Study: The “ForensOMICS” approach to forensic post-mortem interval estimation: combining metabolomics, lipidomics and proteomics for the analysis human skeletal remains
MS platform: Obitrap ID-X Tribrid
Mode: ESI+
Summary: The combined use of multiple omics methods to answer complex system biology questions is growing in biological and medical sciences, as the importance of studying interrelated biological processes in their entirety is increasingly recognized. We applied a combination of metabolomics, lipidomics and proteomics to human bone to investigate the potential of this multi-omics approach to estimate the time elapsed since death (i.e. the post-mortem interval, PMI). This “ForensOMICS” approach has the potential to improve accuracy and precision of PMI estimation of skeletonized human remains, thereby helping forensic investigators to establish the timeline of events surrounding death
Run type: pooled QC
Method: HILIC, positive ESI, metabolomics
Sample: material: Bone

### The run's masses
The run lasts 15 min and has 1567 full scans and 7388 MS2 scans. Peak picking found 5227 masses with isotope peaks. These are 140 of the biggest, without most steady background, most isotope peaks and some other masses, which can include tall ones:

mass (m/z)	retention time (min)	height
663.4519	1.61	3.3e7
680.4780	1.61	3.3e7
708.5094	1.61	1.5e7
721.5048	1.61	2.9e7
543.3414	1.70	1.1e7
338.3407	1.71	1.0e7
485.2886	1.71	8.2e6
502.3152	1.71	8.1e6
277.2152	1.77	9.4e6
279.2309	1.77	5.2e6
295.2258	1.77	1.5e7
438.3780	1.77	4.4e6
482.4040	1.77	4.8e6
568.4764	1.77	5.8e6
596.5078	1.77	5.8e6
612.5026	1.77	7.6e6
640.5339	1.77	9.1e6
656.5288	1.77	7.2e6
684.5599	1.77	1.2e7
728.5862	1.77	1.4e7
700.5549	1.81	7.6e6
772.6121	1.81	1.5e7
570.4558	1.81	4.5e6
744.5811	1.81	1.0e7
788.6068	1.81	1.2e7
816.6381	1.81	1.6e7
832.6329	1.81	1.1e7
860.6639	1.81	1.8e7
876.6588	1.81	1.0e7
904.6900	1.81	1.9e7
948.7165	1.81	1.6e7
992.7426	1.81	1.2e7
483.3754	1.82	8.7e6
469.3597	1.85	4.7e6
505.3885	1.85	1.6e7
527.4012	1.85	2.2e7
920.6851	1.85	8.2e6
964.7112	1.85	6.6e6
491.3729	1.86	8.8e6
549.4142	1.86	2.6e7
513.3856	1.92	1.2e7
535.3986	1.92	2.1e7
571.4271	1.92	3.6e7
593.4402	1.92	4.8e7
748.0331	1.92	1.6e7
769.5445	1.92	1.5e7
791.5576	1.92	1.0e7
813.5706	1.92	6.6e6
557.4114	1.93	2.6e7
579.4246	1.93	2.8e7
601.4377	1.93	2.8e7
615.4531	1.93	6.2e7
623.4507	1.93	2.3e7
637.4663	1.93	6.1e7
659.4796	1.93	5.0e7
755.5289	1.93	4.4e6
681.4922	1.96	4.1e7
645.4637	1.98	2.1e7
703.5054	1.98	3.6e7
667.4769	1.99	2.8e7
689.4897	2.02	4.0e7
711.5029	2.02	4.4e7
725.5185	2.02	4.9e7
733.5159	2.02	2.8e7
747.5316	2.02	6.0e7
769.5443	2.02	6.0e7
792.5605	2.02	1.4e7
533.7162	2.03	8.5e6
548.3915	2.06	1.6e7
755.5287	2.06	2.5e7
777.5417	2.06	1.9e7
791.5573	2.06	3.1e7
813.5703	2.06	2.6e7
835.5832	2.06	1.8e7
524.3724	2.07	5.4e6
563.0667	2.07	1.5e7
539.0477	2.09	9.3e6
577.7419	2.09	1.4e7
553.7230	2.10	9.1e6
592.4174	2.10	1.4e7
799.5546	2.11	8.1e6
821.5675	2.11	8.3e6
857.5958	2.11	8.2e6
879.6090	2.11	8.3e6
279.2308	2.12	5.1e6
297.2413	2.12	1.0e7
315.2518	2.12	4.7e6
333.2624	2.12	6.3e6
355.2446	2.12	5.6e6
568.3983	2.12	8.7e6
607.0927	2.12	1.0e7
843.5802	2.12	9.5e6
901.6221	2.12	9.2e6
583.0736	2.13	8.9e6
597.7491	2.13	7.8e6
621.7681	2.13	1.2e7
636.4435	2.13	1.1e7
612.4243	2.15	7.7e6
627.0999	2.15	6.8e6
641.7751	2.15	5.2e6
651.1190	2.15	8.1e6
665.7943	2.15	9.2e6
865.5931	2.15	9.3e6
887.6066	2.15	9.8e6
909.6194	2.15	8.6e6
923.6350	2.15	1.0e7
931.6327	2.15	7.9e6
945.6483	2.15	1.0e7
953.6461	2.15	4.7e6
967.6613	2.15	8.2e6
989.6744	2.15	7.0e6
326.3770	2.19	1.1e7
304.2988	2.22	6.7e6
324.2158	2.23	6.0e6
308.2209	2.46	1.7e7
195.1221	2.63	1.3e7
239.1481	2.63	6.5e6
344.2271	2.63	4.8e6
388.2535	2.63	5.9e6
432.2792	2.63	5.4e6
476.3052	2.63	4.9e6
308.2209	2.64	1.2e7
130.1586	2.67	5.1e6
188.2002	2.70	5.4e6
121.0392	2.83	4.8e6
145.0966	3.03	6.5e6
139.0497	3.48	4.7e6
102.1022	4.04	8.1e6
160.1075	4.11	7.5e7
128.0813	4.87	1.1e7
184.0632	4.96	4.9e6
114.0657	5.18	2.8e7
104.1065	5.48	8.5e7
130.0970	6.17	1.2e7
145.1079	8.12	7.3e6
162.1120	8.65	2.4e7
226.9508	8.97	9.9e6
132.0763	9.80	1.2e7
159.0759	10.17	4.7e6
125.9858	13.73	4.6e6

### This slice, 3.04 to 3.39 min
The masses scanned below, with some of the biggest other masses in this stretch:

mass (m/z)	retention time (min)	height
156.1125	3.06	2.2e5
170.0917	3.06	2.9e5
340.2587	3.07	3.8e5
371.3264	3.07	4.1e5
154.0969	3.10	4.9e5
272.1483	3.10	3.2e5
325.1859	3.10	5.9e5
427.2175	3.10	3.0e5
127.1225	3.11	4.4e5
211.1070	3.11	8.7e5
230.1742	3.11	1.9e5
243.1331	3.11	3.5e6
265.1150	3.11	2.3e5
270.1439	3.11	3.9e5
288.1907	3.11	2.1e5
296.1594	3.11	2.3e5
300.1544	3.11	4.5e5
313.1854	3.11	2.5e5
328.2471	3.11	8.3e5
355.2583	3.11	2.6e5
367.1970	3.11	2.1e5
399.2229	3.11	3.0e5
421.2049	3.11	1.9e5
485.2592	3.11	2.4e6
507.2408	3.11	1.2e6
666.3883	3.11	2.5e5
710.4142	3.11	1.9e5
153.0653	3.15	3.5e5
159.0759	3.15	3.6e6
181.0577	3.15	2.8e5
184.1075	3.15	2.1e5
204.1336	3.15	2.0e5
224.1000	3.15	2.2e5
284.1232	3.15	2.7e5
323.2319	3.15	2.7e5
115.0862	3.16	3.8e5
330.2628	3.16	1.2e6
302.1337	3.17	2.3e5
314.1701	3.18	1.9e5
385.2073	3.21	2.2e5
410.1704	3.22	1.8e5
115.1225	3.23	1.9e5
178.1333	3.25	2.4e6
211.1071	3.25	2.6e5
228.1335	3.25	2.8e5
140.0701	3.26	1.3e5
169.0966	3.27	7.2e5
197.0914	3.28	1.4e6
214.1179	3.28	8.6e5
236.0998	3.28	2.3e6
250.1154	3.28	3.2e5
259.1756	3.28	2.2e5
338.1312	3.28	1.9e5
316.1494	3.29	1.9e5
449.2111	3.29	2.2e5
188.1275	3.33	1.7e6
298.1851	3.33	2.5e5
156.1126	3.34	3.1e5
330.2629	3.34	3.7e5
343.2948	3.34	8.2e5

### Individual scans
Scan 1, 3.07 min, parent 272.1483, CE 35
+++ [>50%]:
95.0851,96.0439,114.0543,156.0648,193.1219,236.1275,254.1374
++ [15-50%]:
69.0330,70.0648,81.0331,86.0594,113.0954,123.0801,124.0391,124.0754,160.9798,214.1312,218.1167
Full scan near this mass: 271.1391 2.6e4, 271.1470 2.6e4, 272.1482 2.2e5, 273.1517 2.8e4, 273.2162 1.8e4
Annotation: Likely formula C13H21NO5 ([M+H]+, ion C13H22NO5+). Confidence 0.95.
Peak formulas, by exact mass:
- m/z 254.1374 C13H20NO4+ loss of H2O
- m/z 236.1275 C13H18NO3+ loss of 2 H2O
- m/z 218.1167 C13H16NO2+ loss of 3 H2O
- m/z 193.1219 C12H17O2+ loss of CH5NO3
- m/z 156.0648 C7H10NO3+
- m/z 124.0754 C7H10NO+
- m/z 124.0391 C6H6NO2+
- m/z 123.0801 C8H11O+
- m/z 114.0543 C5H8NO2+
- m/z 113.0954 C7H13O+
- m/z 96.0439 C5H6NO+
- m/z 95.0851 C7H11+
- m/z 86.0594 C4H8NO+
- m/z 81.0331 C5H5O+
- m/z 70.0648 C4H8N+
- m/z 69.0330 C4H5O+

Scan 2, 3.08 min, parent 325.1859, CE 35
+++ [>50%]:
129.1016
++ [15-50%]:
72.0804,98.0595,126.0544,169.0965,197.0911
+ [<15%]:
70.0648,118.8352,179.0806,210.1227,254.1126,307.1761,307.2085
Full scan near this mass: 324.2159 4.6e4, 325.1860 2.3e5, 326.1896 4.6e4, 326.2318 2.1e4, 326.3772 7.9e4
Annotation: Likely formula C15H24N4O4 ([M+H]+, ion C15H25N4O4+). Confidence 0.94. Likely class: Carboxylic acids and derivatives.
Peak formulas, by exact mass:
- m/z 254.1126 C11H16N3O4+ loss of C4H9N
- m/z 210.1227 C10H16N3O2+
- m/z 197.0911 C9H13N2O3+
- m/z 179.0806 C9H11N2O2+
- m/z 169.0965 C8H13N2O2+
- m/z 129.1016 C6H13N2O+
- m/z 126.0544 C6H8NO2+
- m/z 98.0595 C5H8NO+
- m/z 72.0804 C4H10N+
- m/z 70.0648 C4H8N+
Possible structures for C15H24N4O4 [M+H]+ (probability):
- CC(NC(=O)C1CCCN1C=O)C(=O)NCC(=O)N1CCCC1 (in silico), p=16%
- other, p=84%

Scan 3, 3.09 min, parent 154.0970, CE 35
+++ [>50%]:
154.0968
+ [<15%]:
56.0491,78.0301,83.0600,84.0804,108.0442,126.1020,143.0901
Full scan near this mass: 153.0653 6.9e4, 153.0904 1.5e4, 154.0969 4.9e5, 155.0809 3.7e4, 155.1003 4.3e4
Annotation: The ion is C7H12N3O+. Confidence 0.99.
Peak formulas, by exact mass:
- m/z 154.0968 C7H12N3O+ precursor
- m/z 126.1020 C6H12N3+ loss of CO
- m/z 108.0442 C6H6NO+ loss of CH6N2
- m/z 84.0804 C5H10N+ loss of C2H2N2O
- m/z 83.0600 C4H7N2+ loss of C3H5NO
- m/z 56.0491 C3H6N+ loss of C4H6N2O

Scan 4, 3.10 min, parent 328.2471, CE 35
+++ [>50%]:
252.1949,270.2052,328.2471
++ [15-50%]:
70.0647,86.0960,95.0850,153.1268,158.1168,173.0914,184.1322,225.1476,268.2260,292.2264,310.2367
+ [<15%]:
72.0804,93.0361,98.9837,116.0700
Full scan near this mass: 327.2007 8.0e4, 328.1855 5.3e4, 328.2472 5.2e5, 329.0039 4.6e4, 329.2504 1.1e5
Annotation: Likely formula C18H33NO4 ([M+H]+, ion C18H34NO4+). Confidence 0.74.
Peak formulas, by exact mass:
- m/z 328.2471 C18H34NO4+ precursor
- m/z 310.2367 C18H32NO3+ loss of H2O
- m/z 292.2264 C18H30NO2+ loss of 2 H2O
- m/z 270.2052 C15H28NO3+ loss of C3H6O
- m/z 268.2260 C16H30NO2+ loss of C2H4O2
- m/z 252.1949 C15H26NO2+ loss of C3H8O2
- m/z 225.1476 C13H21O3+
- m/z 184.1322 C10H18NO2+
- m/z 158.1168 C8H16NO2+
- m/z 153.1268 C10H17O+
- m/z 116.0700 C5H10NO2+
- m/z 95.0850 C7H11+
- m/z 86.0960 C5H12N+
- m/z 72.0804 C4H10N+
- m/z 70.0647 C4H8N+

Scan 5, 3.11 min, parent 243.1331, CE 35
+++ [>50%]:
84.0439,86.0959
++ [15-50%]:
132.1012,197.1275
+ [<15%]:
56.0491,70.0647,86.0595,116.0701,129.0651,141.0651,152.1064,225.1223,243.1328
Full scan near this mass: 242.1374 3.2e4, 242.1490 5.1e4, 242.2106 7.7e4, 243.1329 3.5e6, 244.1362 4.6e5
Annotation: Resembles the [M+H]+ spectrum of Pyroglutamylvaline (CC(C)C(NC(=O)C1CCC(=O)N1)C(=O)O, m/z 229.1183); the precursor differs by +CH2. So [M+H]+ of C11H18N2O4. Reads as one more CH2 (methylated form or homolog). The scaffold is a hypothesis.
Peak formulas, by exact mass:
- m/z 243.1328 C11H19N2O4+ precursor
- m/z 225.1223 C11H17N2O3+ loss of H2O
- m/z 197.1275 C10H17N2O2+ loss of CH2O2
- m/z 152.1064 C9H14NO+ loss of C2H5NO3
- m/z 132.1012 C6H14NO2+
- m/z 129.0651 C5H9N2O2+
- m/z 116.0701 C5H10NO2+
- m/z 86.0959 C5H12N+
- m/z 84.0439 C4H6NO+
- m/z 70.0647 C4H8N+
- m/z 56.0491 C3H6N+

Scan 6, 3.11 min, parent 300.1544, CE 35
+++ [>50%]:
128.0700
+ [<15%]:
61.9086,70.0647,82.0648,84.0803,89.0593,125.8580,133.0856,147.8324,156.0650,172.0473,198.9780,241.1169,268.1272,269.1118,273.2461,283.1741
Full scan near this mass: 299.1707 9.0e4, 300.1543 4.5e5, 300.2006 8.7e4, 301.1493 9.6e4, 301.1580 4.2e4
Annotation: Likely formula C13H21N3O5 ([M+H]+, ion C13H22N3O5+). Confidence 1.00. Likely class: Carboxylic acids and derivatives.
Peak formulas, by exact mass:
- m/z 269.1118 C12H17N2O5+ loss of CH5N
- m/z 128.0700 C6H10NO2+
- m/z 89.0593 C4H9O2+
- m/z 84.0803 C5H10N+

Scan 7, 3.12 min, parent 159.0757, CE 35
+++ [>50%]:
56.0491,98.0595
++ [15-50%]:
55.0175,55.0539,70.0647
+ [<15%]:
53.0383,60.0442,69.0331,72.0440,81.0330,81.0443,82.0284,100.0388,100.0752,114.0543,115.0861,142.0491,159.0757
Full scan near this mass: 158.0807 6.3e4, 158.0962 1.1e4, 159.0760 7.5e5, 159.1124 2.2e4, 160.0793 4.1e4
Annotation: The ion is C6H11N2O3+. Confidence 0.99.
Peak formulas, by exact mass:
- m/z 159.0757 C6H11N2O3+ precursor
- m/z 115.0861 C5H11N2O+ loss of CO2
- m/z 100.0752 C5H10NO+ loss of CHNO2
- m/z 100.0388 C4H6NO2+ loss of C2H5NO
- m/z 98.0595 C5H8NO+ loss of CH3NO2
- m/z 72.0440 C3H6NO+ loss of C3H5NO2
- m/z 70.0647 C4H8N+ loss of C2H3NO3
- m/z 56.0491 C3H6N+
- m/z 55.0539 C4H7+
- m/z 55.0175 C3H3O+
Possible structures for C6H10N2O3 [M+H]+ (probability):
- (5-oxopyrrolidin-2-yl)methylcarbamic acid, O=C(O)NCC1CCC(=O)N1, p=8%
- 3-(2-oxo-1,3-oxazolidin-5-yl)propanamide, NC(=O)CCC1CNC(=O)O1, p=5%
- (6-oxopiperidin-3-yl)carbamic acid, O=C(O)NC1CCC(=O)NC1, p=3%
- other, p=84%

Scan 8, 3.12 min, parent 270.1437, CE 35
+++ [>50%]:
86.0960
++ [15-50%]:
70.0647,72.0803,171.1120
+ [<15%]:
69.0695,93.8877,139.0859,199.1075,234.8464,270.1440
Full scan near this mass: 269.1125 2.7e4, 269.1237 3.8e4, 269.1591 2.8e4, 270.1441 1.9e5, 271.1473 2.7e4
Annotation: Tentative composition C12H20N3O4+. Confidence 0.84.
Peak formulas, by exact mass:
- m/z 270.1440 C12H20N3O4+ precursor
- m/z 199.1075 C9H15N2O3+ loss of C3H5NO
- m/z 171.1120 C8H15N2O2+ loss of C4H5NO2
- m/z 139.0859 C7H11N2O+
- m/z 86.0960 C5H12N+
- m/z 72.0803 C4H10N+
- m/z 70.0647 C4H8N+
- m/z 69.0695 C5H9+

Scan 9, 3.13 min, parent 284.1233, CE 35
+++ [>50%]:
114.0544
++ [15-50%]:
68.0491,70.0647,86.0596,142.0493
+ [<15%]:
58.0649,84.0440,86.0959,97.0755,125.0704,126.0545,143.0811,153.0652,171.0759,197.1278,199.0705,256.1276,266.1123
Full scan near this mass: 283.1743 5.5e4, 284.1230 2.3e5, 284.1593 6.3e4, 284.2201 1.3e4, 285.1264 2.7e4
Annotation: The ion is C12H18N3O5+. Confidence 1.00. Likely class: Carboxylic acids and derivatives.
Peak formulas, by exact mass:
- m/z 266.1123 C12H16N3O4+ loss of H2O
- m/z 256.1276 C11H18N3O4+ loss of CO
- m/z 199.0705 C8H11N2O4+ loss of C4H7NO
- m/z 197.1278 C10H17N2O2+ loss of C2HNO3
- m/z 171.0759 C7H11N2O3+
- m/z 153.0652 C7H9N2O2+
- m/z 143.0811 C6H11N2O2+
- m/z 142.0493 C6H8NO3+
- m/z 126.0545 C6H8NO2+
- m/z 125.0704 C6H9N2O+
- m/z 114.0544 C5H8NO2+
- m/z 97.0755 C5H9N2+
- m/z 86.0959 C5H12N+
- m/z 86.0596 C4H8NO+
- m/z 84.0440 C4H6NO+
- m/z 70.0647 C4H8N+
- m/z 68.0491 C4H6N+
- m/z 58.0649 C3H8N+

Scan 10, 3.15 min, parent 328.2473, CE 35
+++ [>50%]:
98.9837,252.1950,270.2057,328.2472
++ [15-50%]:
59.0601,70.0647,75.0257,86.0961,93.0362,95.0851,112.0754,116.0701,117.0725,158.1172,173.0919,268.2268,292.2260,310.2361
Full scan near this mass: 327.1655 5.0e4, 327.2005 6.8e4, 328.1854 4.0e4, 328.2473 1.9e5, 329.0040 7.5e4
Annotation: The ion is C18H34NO4+. Confidence 0.98.
Peak formulas, by exact mass:
- m/z 328.2472 C18H34NO4+ precursor
- m/z 310.2361 C18H32NO3+ loss of H2O
- m/z 292.2260 C18H30NO2+ loss of 2 H2O
- m/z 270.2057 C15H28NO3+ loss of C3H6O
- m/z 252.1950 C15H26NO2+ loss of C3H8O2
- m/z 158.1172 C8H16NO2+
- m/z 116.0701 C5H10NO2+
- m/z 112.0754 C6H10NO+
- m/z 95.0851 C7H11+
- m/z 86.0961 C5H12N+
- m/z 70.0647 C4H8N+

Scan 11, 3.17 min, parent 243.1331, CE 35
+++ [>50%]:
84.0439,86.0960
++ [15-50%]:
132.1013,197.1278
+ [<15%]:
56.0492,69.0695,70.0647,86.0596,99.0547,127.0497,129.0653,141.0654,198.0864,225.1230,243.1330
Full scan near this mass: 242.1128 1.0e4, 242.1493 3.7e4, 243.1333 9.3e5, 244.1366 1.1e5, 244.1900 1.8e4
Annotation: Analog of Pyroglutamylvaline (CC(C)C(NC(=O)C1CCC(=O)N1)C(=O)O); mass difference +14.0157, +CH2. Ion C11H19N2O4+, neutral C11H18N2O4. Reads as one more CH2 (methylated form or homolog). The scaffold is a hypothesis.
Peak formulas, by exact mass:
- m/z 243.1330 C11H19N2O4+ precursor
- m/z 225.1230 C11H17N2O3+ loss of H2O
- m/z 197.1278 C10H17N2O2+ loss of CH2O2
- m/z 132.1013 C6H14NO2+
- m/z 129.0653 C5H9N2O2+
- m/z 86.0960 C5H12N+
- m/z 84.0439 C4H6NO+
- m/z 70.0647 C4H8N+
- m/z 69.0695 C5H9+
- m/z 56.0492 C3H6N+

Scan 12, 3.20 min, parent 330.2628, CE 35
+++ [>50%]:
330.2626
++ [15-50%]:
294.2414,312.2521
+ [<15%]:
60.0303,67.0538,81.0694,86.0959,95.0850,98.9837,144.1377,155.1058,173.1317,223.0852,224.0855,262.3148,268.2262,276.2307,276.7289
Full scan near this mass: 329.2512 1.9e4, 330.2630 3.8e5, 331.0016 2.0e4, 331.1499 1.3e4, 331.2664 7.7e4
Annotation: Likely formula C18H35NO4 ([M+H]+, ion C18H36NO4+). Confidence 0.73.
Peak formulas, by exact mass:
- m/z 330.2626 C18H36NO4+ precursor
- m/z 312.2521 C18H34NO3+ loss of H2O
- m/z 294.2414 C18H32NO2+ loss of 2 H2O
- m/z 276.2307 C18H30NO+ loss of 3 H2O
- m/z 268.2262 C16H30NO2+ loss of C2H6O2
- m/z 173.1317 C13H17+
- m/z 155.1058 C9H15O2+
- m/z 144.1377 C8H18NO+
- m/z 95.0850 C7H11+
- m/z 86.0959 C5H12N+
- m/z 81.0694 C6H9+
- m/z 67.0538 C5H7+

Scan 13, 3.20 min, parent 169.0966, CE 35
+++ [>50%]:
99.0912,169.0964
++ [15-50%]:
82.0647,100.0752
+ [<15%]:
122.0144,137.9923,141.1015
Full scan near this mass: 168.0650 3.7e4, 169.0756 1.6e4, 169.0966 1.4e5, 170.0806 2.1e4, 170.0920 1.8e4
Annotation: The ion is C8H13N2O2+. Confidence 1.00.
Peak formulas, by exact mass:
- m/z 169.0964 C8H13N2O2+ precursor
- m/z 141.1015 C7H13N2O+ loss of CO
- m/z 100.0752 C5H10NO+ loss of C3H3NO
- m/z 99.0912 C5H11N2+ loss of C3H2O2
- m/z 82.0647 C5H8N+ loss of C3H5NO2

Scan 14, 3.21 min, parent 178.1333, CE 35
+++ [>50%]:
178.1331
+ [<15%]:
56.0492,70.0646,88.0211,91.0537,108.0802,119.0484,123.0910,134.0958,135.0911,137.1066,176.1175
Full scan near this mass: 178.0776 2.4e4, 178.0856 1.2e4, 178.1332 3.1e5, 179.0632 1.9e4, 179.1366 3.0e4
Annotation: The ion is C10H16N3+. Confidence 0.99.
Peak formulas, by exact mass:
- m/z 178.1331 C10H16N3+ precursor
- m/z 137.1066 C8H13N2+ loss of C2H3N
- m/z 135.0911 C8H11N2+ loss of C2H5N
- m/z 134.0958 C9H12N+ loss of CH4N2
- m/z 123.0910 C7H11N2+ loss of C3H5N
- m/z 108.0802 C7H10N+ loss of C3H6N2
- m/z 91.0537 C7H7+ loss of C3H9N3
- m/z 70.0646 C4H8N+
- m/z 56.0492 C3H6N+

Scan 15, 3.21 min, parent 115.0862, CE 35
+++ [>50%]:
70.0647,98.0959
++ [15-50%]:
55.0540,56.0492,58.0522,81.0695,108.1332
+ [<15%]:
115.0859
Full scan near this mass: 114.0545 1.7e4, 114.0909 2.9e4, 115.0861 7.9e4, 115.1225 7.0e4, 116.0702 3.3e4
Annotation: The ion is C5H11N2O+. Confidence 0.97.
Peak formulas, by exact mass:
- m/z 115.0859 C5H11N2O+ precursor
- m/z 70.0647 C4H8N+ loss of CH3NO
- m/z 56.0492 C3H6N+ loss of C2H5NO
- m/z 55.0540 C4H7+ loss of CH4N2O
Possible structures for C5H10N2O [M+H]+ (probability):
- 1,3-diazepan-2-one, O=C1NCCCCN1, p=20%
- 3-aminopiperidin-2-one, NC1CCCNC1=O, p=11%
- prolinamide, NC(=O)C1CCCN1, p=10%
- other, p=59%

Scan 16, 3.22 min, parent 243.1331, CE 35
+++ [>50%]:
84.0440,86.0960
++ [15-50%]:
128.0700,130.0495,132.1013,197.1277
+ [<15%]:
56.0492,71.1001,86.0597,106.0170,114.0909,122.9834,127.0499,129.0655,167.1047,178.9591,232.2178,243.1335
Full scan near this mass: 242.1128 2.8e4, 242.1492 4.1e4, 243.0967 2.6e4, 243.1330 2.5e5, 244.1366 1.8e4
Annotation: The ion is C11H19N2O4+. Confidence 1.00. Likely class: Carboxylic acids and derivatives.
Peak formulas, by exact mass:
- m/z 243.1335 C11H19N2O4+ precursor
- m/z 197.1277 C10H17N2O2+ loss of CH2O2
- m/z 132.1013 C6H14NO2+
- m/z 130.0495 C5H8NO3+
- m/z 129.0655 C5H9N2O2+
- m/z 128.0700 C6H10NO2+
- m/z 127.0499 C5H7N2O2+
- m/z 114.0909 C6H12NO+
- m/z 86.0960 C5H12N+
- m/z 86.0597 C4H8NO+
- m/z 84.0440 C4H6NO+
- m/z 56.0492 C3H6N+

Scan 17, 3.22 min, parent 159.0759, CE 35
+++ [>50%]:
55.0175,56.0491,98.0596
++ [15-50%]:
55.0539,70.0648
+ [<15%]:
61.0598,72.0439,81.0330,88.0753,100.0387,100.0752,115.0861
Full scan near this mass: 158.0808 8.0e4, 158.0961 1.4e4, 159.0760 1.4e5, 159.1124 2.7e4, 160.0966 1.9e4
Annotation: The ion is C6H11N2O3+. Confidence 0.99.
Peak formulas, by exact mass:
- m/z 115.0861 C5H11N2O+ loss of CO2
- m/z 100.0752 C5H10NO+ loss of CHNO2
- m/z 100.0387 C4H6NO2+ loss of C2H5NO
- m/z 98.0596 C5H8NO+ loss of CH3NO2
- m/z 88.0753 C4H10NO+ loss of C2HNO2
- m/z 81.0330 C5H5O+ loss of CH6N2O2
- m/z 72.0439 C3H6NO+ loss of C3H5NO2
- m/z 70.0648 C4H8N+ loss of C2H3NO3
- m/z 56.0491 C3H6N+
- m/z 55.0539 C4H7+
- m/z 55.0175 C3H3O+
Possible structures for C6H10N2O3 [M+H]+ (probability):
- (5-oxopyrrolidin-2-yl)methylcarbamic acid, O=C(O)NCC1CCC(=O)N1, p=8%
- 3-(2-oxo-1,3-oxazolidin-5-yl)propanamide, NC(=O)CCC1CNC(=O)O1, p=5%
- (6-oxopiperidin-3-yl)carbamic acid, O=C(O)NC1CCC(=O)NC1, p=3%
- other, p=84%

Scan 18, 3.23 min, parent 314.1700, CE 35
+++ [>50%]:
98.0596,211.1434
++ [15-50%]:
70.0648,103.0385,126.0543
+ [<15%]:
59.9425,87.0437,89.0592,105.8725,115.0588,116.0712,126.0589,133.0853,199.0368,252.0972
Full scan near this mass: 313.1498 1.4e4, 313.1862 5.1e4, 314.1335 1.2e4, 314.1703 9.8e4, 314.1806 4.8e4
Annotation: Likely formula C14H23N3O5 ([M+H]+, ion C14H24N3O5+). Confidence 0.95.
Peak formulas, by exact mass:
- m/z 252.0972 C11H14N3O4+
- m/z 211.1434 C11H19N2O2+
- m/z 133.0853 C6H13O3+
- m/z 126.0543 C6H8NO2+
- m/z 103.0385 C4H7O3+
- m/z 98.0596 C5H8NO+
- m/z 89.0592 C4H9O2+
- m/z 87.0437 C4H7O2+
- m/z 70.0648 C4H8N+
Possible structures for C14H23N3O5 [M+H]+ (probability):
- CC(C)CC(NC(=O)C1CCCN1C=O)C(=O)NCC(=O)O (in silico), p=8%
- CCC(C)C(NC(=O)C1CCCN1C=O)C(=O)NCC(=O)O (in silico), p=8%
- other, p=84%

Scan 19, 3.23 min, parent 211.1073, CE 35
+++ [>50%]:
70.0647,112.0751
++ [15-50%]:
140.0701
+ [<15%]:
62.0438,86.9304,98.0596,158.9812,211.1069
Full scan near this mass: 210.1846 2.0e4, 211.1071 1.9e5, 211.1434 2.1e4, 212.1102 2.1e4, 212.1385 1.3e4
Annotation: The ion is C10H15N2O3+. Confidence 0.99. Likely class: Carboxylic acids and derivatives.
Peak formulas, by exact mass:
- m/z 211.1069 C10H15N2O3+ precursor
- m/z 140.0701 C7H10NO2+ loss of C3H5NO
- m/z 112.0751 C6H10NO+ loss of C4H5NO2
- m/z 98.0596 C5H8NO+
- m/z 70.0647 C4H8N+
Possible structures for C10H16N2O4 [M+H-H2O]+ (probability):
- CC(=O)N1CCCC1C(=O)NC(C)C(=O)O (in silico), p=15%
- other, p=85%

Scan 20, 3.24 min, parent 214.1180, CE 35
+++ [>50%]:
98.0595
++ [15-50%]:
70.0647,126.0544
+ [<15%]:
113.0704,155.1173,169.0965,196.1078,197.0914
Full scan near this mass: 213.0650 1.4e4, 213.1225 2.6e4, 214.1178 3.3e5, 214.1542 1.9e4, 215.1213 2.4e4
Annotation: Likely formula C9H15N3O3 ([M+H]+, ion C9H16N3O3+). Confidence 0.91. Likely class: Carboxylic acids and derivatives.
Peak formulas, by exact mass:
- m/z 169.0965 C8H13N2O2+ loss of CH3NO
- m/z 126.0544 C6H8NO2+ loss of C3H8N2O
- m/z 98.0595 C5H8NO+
- m/z 70.0647 C4H8N+
Possible structures for C9H15N3O3 [M+H]+ (probability):
- CC(NC(=O)C1CCCN1C=O)C(N)=O (in silico), p=13%
- 2-[[2-(2-oxopyrrolidin-1-yl)acetyl]amino]propanamide, CC(NC(=O)CN1CCCC1=O)C(N)=O, p=8%
- other, p=79%

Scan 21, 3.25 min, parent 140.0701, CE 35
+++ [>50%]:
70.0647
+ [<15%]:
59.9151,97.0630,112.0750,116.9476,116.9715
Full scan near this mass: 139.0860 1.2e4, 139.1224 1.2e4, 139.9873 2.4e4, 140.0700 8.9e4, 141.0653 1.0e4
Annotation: Appears at about the same time as scan 19, whose fragments include this mass, so it may be a piece broken off in the ion source. Without that clue: The ion is C7H10NO2+. May be an in-source fragment. Confidence 1.00.
Peak formulas, by exact mass:
- m/z 112.0750 C6H10NO+ loss of CO
- m/z 70.0647 C4H8N+ loss of C3H2O2

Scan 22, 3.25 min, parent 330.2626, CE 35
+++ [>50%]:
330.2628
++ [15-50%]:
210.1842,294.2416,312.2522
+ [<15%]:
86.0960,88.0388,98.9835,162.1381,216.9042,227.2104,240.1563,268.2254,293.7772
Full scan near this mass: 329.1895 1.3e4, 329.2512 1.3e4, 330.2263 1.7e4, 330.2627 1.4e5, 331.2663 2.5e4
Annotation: The ion is C18H36NO4+. Confidence 1.00.
Peak formulas, by exact mass:
- m/z 330.2628 C18H36NO4+ precursor
- m/z 312.2522 C18H34NO3+ loss of H2O
- m/z 294.2416 C18H32NO2+ loss of 2 H2O
- m/z 268.2254 C16H30NO2+ loss of C2H6O2
- m/z 210.1842 C13H24NO+
- m/z 88.0388 C3H6NO2+
- m/z 86.0960 C5H12N+

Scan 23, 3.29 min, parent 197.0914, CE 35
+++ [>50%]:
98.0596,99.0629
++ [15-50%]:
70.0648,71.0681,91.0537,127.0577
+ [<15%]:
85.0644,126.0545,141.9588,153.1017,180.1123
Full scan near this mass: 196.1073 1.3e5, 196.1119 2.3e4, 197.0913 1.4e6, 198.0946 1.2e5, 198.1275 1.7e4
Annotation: Comes out with scan 20, and the two masses fit one molecule, C9H15N3O3, as [M+H]+ there and [M+H-NH3]+ here. The ion is then C9H13N2O3+.
Peak formulas, by exact mass:
- m/z 153.1017 C8H13N2O+ loss of CO2
- m/z 126.0545 C6H8NO2+ loss of C3H5NO
- m/z 98.0596 C5H8NO+ loss of C4H5NO2
- m/z 91.0537 C7H7+
- m/z 85.0644 C5H9O+
- m/z 70.0648 C4H8N+

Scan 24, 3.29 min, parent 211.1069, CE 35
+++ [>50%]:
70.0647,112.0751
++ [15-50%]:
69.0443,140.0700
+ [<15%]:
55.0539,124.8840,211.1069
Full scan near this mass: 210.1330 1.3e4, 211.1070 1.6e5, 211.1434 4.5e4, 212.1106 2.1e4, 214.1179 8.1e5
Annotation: The ion is C10H15N2O3+. Confidence 0.99. Likely class: Carboxylic acids and derivatives.
Peak formulas, by exact mass:
- m/z 211.1069 C10H15N2O3+ precursor
- m/z 140.0700 C7H10NO2+ loss of C3H5NO
- m/z 112.0751 C6H10NO+ loss of C4H5NO2
- m/z 70.0647 C4H8N+
- m/z 69.0443 C3H5N2+
- m/z 55.0539 C4H7+
Possible structures for C10H16N2O4 [M+H-H2O]+ (probability):
- CC(=O)N1CCCC1C(=O)NC(C)C(=O)O (in silico), p=15%
- other, p=85%

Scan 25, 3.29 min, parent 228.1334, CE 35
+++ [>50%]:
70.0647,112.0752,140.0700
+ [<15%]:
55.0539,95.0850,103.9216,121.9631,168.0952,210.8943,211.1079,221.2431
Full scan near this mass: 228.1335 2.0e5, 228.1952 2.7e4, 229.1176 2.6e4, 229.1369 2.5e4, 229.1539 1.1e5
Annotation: Likely formula C10H17N3O3 ([M+H]+, ion C10H18N3O3+). Confidence 0.98. Likely class: Carboxylic acids and derivatives.
Peak formulas, by exact mass:
- m/z 140.0700 C7H10NO2+ loss of C3H8N2O
- m/z 112.0752 C6H10NO+
- m/z 70.0647 C4H8N+
Possible structures for C10H17N3O3 [M+H]+ (probability):
- CC(=O)N1CCCC1C(=O)NC(C)C(N)=O (in silico), p=16%
- other, p=84%

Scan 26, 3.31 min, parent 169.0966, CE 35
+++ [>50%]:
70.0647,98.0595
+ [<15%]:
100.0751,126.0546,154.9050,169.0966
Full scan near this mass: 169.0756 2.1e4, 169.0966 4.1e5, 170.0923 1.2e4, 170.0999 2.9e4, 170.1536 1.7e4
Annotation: Comes out with scan 20, whose fragments include this mass, so it may be a piece broken off in the ion source. Going by this scan only: The ion is C8H13N2O2+. Confidence 1.00.
Peak formulas, by exact mass:
- m/z 169.0966 C8H13N2O2+ precursor
- m/z 126.0546 C6H8NO2+ loss of C2H5N
- m/z 98.0595 C5H8NO+ loss of C3H5NO
- m/z 70.0647 C4H8N+ loss of C4H5NO2

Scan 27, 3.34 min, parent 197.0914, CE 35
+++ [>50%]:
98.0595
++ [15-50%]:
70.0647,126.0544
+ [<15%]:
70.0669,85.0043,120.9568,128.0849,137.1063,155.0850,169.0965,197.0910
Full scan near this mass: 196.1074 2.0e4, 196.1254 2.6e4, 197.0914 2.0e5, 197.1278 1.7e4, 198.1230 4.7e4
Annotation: Appears at about the same time as scan 20, and the two masses fit one molecule, C9H15N3O3, as [M+H]+ there and [M+H-NH3]+ here. So this ion is probably C9H13N2O3+.
Peak formulas, by exact mass:
- m/z 197.0910 C9H13N2O3+ precursor
- m/z 126.0544 C6H8NO2+ loss of C3H5NO
- m/z 98.0595 C5H8NO+ loss of C4H5NO2
- m/z 70.0647 C4H8N+

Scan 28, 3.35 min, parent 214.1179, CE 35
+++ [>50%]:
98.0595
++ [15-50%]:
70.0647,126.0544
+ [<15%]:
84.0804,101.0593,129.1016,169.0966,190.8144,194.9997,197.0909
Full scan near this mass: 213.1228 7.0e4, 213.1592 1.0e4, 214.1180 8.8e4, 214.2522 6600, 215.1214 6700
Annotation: Likely formula C9H15N3O3 ([M+H]+, ion C9H16N3O3+). Confidence 0.91. Likely class: Carboxylic acids and derivatives.
Peak formulas, by exact mass:
- m/z 169.0966 C8H13N2O2+ loss of CH3NO
- m/z 129.1016 C6H13N2O+ loss of C3H3NO2
- m/z 126.0544 C6H8NO2+ loss of C3H8N2O
- m/z 101.0593 C5H9O2+
- m/z 98.0595 C5H8NO+
- m/z 70.0647 C4H8N+
Possible structures for C9H15N3O3 [M+H]+ (probability):
- CC(NC(=O)C1CCCN1C=O)C(N)=O (in silico), p=13%
- 2-[[2-(2-oxopyrrolidin-1-yl)acetyl]amino]propanamide, CC(NC(=O)CN1CCCC1=O)C(N)=O, p=8%
- other, p=79%

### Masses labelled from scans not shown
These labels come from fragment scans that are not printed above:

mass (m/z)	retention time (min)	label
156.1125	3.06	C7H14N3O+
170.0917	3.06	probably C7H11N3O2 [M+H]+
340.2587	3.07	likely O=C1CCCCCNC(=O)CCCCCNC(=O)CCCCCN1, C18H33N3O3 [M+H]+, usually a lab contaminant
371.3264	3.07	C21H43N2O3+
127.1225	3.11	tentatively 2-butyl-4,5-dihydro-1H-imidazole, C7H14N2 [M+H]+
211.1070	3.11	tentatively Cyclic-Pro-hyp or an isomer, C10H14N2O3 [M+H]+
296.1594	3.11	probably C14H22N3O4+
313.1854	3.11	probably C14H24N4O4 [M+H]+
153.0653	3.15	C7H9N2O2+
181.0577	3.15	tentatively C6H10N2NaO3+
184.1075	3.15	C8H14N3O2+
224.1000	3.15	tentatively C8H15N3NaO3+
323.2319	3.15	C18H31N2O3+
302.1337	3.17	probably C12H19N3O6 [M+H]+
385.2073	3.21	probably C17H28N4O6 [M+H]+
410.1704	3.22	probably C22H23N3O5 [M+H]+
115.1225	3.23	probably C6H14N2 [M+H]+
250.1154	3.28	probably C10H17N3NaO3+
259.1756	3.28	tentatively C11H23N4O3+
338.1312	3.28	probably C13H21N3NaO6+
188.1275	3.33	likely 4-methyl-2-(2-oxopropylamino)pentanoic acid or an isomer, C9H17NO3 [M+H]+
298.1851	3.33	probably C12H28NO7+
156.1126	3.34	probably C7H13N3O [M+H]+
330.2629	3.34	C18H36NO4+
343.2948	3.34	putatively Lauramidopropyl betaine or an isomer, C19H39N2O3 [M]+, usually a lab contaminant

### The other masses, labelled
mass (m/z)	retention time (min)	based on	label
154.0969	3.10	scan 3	C7H12N3O+
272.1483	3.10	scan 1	probably C13H21NO5 [M+H]+
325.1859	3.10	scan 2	probably C15H24N4O4 [M+H]+
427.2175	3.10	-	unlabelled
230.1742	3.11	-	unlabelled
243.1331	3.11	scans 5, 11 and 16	probably C11H18N2O4 [M+H]+
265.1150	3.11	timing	probably [M+Na]+ of the molecule that gives 243.1331 (C11H18N2O4)
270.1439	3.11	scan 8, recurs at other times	tentatively C12H20N3O4+ (perhaps background, or a peak's tail)
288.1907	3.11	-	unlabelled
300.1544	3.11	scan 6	probably C13H21N3O5 [M+H]+
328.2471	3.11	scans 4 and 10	probably C18H33NO4 [M+H]+
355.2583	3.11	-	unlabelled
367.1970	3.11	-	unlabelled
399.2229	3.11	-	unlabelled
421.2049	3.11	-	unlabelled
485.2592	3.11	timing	probably [2M+H]+ of the molecule that gives 243.1331 (C11H18N2O4)
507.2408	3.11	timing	probably [2M+Na]+ of the molecule that gives 243.1331 (C11H18N2O4)
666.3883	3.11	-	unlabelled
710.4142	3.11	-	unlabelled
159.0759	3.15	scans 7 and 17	C6H11N2O3+
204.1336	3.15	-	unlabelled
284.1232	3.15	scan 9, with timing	probably [M+H-H2O]+ of the molecule that gives 302.1337 (C12H19N3O6)
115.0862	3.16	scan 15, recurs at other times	C5H11N2O+ (perhaps background, or a peak's tail)
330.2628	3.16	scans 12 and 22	probably C18H35NO4 [M+H]+
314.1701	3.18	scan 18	probably C14H23N3O5 [M+H]+
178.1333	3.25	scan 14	C10H16N3+
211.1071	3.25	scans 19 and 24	C10H15N2O3+
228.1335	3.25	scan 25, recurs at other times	probably C10H17N3O3 [M+H]+ (perhaps background, or a peak's tail)
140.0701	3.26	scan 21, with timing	C7H10NO2+, probably an in-source fragment of the molecule that gives 211.1071 (C10H15N2O3+)
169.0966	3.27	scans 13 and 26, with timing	C8H13N2O2+, probably an in-source fragment of the molecule that gives 214.1179 (C9H15N3O3)
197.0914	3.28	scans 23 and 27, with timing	probably [M+H-NH3]+ of the molecule that gives 214.1179 (C9H15N3O3)
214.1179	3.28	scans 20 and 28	probably C9H15N3O3 [M+H]+
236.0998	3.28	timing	probably [M+Na]+ of the molecule that gives 214.1179 (C9H15N3O3)
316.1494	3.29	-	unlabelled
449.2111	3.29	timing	probably [2M+Na]+ of the molecule that gives 214.1179 (C9H15N3O3)

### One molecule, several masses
- At 3.11 min, 4 masses probably come from one molecule, C11H18N2O4: 243.1331 [M+H]+, 265.1150 [M+Na]+, 485.2592 [2M+H]+ and 507.2408 [2M+Na]+.
- At 3.17 min, 2 masses probably come from one molecule, C12H19N3O6: 302.1337 [M+H]+ and 284.1232 [M+H-H2O]+.
- At 3.28 min, 5 masses probably come from one molecule, C9H15N3O3: 214.1179 [M+H]+, 236.0998 [M+Na]+, 449.2111 [2M+Na]+, 197.0914 [M+H-NH3]+ and 169.0966 fragment.